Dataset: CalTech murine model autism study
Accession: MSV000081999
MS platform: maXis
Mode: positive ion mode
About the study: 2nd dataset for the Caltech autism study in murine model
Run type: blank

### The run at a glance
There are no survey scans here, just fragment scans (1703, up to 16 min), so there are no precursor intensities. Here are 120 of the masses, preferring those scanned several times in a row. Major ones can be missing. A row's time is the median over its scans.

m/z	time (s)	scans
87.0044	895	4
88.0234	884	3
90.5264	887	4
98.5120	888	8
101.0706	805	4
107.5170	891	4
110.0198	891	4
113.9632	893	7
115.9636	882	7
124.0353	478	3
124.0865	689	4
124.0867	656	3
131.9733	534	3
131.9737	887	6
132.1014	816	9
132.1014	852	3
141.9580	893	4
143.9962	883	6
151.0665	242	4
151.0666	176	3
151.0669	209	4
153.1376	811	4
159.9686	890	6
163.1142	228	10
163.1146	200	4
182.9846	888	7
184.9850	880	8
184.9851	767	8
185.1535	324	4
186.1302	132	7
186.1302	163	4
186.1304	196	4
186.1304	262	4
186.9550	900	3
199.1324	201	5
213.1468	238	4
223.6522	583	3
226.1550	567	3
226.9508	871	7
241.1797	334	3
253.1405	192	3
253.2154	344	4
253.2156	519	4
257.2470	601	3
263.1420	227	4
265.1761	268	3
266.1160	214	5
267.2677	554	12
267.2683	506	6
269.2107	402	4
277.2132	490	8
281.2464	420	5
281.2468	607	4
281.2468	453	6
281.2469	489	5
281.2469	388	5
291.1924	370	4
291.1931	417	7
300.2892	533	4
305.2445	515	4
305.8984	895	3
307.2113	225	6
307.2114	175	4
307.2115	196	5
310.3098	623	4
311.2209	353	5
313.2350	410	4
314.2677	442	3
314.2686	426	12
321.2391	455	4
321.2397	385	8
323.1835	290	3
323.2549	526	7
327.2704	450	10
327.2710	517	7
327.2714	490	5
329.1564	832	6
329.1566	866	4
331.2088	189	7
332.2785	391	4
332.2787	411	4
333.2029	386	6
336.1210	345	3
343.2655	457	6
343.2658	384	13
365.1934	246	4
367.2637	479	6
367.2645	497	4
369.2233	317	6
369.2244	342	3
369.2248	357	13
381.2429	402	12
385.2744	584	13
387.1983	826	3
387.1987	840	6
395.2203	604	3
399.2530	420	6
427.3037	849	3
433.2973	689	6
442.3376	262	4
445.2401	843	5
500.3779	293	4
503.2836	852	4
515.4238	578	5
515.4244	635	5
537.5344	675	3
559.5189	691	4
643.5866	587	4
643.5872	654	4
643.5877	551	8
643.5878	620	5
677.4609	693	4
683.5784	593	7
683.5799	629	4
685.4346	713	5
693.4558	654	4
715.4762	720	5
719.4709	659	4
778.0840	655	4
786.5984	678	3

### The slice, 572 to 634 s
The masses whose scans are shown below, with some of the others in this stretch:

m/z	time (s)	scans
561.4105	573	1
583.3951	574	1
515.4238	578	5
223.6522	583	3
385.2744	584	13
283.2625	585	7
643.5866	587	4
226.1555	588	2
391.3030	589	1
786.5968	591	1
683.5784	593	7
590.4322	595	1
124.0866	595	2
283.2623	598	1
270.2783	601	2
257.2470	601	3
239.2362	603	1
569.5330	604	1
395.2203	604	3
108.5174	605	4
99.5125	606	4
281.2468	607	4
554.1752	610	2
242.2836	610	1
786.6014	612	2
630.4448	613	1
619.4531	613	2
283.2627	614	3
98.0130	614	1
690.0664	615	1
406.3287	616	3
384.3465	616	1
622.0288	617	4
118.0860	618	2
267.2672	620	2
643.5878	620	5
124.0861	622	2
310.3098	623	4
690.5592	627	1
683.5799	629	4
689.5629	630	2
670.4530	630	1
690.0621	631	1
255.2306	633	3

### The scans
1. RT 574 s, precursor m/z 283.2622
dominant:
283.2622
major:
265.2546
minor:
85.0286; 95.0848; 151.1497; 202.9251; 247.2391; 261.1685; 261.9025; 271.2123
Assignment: The ion is C18H35O2+.

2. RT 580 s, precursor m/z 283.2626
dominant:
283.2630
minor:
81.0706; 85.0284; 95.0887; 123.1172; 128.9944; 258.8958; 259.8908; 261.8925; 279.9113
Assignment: The ion is C18H35O2+.

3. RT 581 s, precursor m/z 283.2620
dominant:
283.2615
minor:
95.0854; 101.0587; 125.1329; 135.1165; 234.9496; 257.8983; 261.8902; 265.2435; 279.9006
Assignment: The ion is C18H35O2+. A better scan would help confirm this.

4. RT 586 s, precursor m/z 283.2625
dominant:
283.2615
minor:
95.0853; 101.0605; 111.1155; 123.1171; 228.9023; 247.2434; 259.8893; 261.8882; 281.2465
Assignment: The ion is C18H35O2+.

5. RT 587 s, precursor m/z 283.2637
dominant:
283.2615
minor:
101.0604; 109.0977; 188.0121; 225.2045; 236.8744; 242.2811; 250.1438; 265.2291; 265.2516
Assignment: The ion is C18H35O2+.

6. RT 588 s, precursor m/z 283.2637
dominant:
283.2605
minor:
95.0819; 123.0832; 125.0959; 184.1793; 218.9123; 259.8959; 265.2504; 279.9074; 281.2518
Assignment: Ion formula probably C18H35O2+.

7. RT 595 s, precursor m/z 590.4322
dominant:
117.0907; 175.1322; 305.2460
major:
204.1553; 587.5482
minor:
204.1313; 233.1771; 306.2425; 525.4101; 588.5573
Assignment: Unknown.

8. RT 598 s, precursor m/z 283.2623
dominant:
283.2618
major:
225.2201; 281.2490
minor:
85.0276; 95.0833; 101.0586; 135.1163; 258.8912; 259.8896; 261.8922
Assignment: The ion is C18H35O2+.

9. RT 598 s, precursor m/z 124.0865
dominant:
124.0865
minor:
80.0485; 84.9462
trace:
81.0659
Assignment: Ion C6H10N3+, likely [M+H]+ of C6H9N3; structure open.

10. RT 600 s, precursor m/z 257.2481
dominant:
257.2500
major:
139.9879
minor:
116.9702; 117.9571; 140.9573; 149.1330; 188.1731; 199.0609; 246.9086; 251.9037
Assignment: No confident match or formula.

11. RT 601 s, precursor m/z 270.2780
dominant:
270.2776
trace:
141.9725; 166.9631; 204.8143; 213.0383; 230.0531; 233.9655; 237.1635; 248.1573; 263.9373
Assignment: Ion formula probably C17H36NO+. A better scan would help confirm this.

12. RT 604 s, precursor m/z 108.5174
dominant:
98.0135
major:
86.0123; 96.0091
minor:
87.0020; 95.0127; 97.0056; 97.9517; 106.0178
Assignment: No annotation.

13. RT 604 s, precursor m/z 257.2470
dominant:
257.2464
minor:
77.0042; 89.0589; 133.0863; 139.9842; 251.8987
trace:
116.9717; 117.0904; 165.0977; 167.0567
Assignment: Ion formula probably C16H33O2+.

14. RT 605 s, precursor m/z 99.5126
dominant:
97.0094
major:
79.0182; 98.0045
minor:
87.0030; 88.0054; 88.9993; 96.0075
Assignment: No annotation.

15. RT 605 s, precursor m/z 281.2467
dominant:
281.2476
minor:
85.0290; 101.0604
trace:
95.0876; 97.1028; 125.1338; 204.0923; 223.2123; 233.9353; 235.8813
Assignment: Ion formula probably C18H33O2+.

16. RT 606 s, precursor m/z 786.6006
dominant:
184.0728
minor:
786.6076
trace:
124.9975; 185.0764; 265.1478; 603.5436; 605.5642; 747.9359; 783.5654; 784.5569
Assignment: Fragments are those of a phosphatidylcholine. Mass fits PC 36:2, C44H84NO8P, as [M+H]+.
Peaks: 184.0728 C5H15NO4P+; 603.5436 C36H76O4P+; 786.6076 C44H85NO8P+ (precursor)

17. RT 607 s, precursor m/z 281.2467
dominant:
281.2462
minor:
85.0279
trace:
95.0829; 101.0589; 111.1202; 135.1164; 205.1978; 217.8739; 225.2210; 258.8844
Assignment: Ion formula probably C18H33O2+.

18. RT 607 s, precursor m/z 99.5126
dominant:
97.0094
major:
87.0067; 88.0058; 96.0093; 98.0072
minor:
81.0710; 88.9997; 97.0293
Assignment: Unassigned.

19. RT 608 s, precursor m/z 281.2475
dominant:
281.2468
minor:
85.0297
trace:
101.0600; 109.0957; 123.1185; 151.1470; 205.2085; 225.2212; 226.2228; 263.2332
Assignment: The ion is C18H33O2+.

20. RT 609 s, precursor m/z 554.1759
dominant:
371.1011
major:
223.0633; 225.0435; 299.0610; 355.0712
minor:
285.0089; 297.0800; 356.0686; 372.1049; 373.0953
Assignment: Likely siloxane background ion.

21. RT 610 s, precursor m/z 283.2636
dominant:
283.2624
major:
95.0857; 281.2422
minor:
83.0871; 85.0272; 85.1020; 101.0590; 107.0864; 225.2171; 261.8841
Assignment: Ion formula probably C18H35O2+.

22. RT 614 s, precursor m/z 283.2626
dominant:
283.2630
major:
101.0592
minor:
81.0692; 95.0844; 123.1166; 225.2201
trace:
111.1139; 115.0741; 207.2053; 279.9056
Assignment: The ion is C18H35O2+.
Peaks: 81.0692 C6H9+; 95.0844 C7H11+; 101.0592 C5H9O2+; 115.0741 C6H11O2+; 123.1166 C9H15+; 225.2201 C15H29O+; 283.2630 C18H35O2+ (precursor)

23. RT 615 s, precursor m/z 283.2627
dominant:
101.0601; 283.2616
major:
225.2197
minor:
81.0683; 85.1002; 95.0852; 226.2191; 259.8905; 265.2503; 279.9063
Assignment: The ion is C18H35O2+.
Peaks: 85.1002 C6H13+; 95.0852 C7H11+; 101.0601 C5H9O2+; 225.2197 C15H29O+; 265.2503 C18H33O+; 283.2616 C18H35O2+ (precursor)

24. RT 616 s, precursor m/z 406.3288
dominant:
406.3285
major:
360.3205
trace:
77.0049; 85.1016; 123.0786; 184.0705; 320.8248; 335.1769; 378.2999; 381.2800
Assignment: The ion is C23H45NNaO3+. This ion alone may not settle the call.

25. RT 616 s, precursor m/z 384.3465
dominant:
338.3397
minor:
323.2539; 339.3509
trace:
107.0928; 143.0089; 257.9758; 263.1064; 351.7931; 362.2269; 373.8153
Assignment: The ion is C23H46NO3+.
Peaks: 338.3397 C22H44NO+

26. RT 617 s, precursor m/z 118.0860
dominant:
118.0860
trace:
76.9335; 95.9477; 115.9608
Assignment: Ion formula probably C5H12NO2+.

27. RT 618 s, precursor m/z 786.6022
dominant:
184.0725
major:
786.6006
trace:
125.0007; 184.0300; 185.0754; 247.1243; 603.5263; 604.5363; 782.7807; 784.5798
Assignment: [M+H]+ of PC 36:2, C44H84NO8P (rule-based lipid annotation).
Peaks: 184.0725 C5H15NO4P+; 786.6006 C44H85NO8P+ (precursor)

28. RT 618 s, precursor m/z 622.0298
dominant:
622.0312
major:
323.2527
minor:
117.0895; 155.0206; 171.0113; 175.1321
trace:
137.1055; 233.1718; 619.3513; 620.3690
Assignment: Unassigned.

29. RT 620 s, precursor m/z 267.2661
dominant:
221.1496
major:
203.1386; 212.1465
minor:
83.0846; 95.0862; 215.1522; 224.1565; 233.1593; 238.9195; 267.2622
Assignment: Fragments with one fitting formula: 83.0846 C6H11+.

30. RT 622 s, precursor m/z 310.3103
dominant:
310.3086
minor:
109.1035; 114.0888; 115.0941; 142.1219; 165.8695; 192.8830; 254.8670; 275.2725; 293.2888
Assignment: Ion formula probably C20H40NO+. Some main peaks are unassigned, so the spectrum may be mixed.

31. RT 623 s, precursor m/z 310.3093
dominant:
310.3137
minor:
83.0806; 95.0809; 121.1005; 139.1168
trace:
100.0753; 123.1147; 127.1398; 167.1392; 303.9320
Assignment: No confident match or formula.

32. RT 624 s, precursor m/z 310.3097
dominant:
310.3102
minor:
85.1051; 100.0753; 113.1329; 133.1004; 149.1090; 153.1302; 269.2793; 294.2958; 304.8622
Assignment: Ion formula probably C20H40NO+. A better scan would help confirm this.

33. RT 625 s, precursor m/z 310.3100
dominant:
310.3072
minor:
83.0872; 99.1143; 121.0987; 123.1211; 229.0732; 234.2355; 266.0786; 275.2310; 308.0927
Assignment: Ion formula probably C20H40NO+. A better scan would help confirm this. Some main peaks are unassigned, so the spectrum may be mixed.

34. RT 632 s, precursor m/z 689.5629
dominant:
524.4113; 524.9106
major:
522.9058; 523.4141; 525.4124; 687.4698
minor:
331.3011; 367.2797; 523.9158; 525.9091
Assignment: Unassigned.

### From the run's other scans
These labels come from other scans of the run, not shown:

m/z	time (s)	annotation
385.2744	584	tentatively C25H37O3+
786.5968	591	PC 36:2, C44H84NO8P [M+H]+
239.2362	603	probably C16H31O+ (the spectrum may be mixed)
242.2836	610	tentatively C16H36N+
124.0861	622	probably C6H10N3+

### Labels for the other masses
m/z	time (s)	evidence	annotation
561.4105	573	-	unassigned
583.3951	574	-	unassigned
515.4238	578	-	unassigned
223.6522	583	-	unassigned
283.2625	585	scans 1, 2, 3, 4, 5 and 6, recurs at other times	probably C18H35O2+ (perhaps background, or a peak's tail)
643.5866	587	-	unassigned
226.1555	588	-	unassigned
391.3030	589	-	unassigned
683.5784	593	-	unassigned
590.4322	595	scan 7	unassigned
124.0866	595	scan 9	probably C6H9N3 [M+H]+
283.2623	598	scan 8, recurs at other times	probably C18H35O2+ (perhaps background, or a peak's tail)
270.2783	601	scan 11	tentatively C17H36NO+
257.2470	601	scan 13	tentatively C16H33O2+
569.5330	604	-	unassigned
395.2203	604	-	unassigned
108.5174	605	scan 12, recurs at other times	unassigned (perhaps background, or a peak's tail)
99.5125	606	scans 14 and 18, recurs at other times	unassigned (perhaps background, or a peak's tail)
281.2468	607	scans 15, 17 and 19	tentatively C18H33O2+
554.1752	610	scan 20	probably a siloxane background ion
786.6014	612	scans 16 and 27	PC 36:2, C44H84NO8P [M+H]+
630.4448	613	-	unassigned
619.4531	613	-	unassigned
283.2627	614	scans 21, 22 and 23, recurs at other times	tentatively C18H35O2+ (perhaps background, or a peak's tail)
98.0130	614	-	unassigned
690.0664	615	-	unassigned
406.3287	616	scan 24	probably C23H45NNaO3+
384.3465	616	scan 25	C23H46NO3+
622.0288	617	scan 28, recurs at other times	unassigned (perhaps background, or a peak's tail)
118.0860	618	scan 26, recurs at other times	tentatively C5H12NO2+ (perhaps background, or a peak's tail)
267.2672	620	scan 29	unassigned
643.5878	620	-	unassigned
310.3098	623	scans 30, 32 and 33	tentatively C20H40NO+ (the spectrum may be mixed)
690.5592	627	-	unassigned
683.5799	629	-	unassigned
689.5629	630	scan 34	unassigned
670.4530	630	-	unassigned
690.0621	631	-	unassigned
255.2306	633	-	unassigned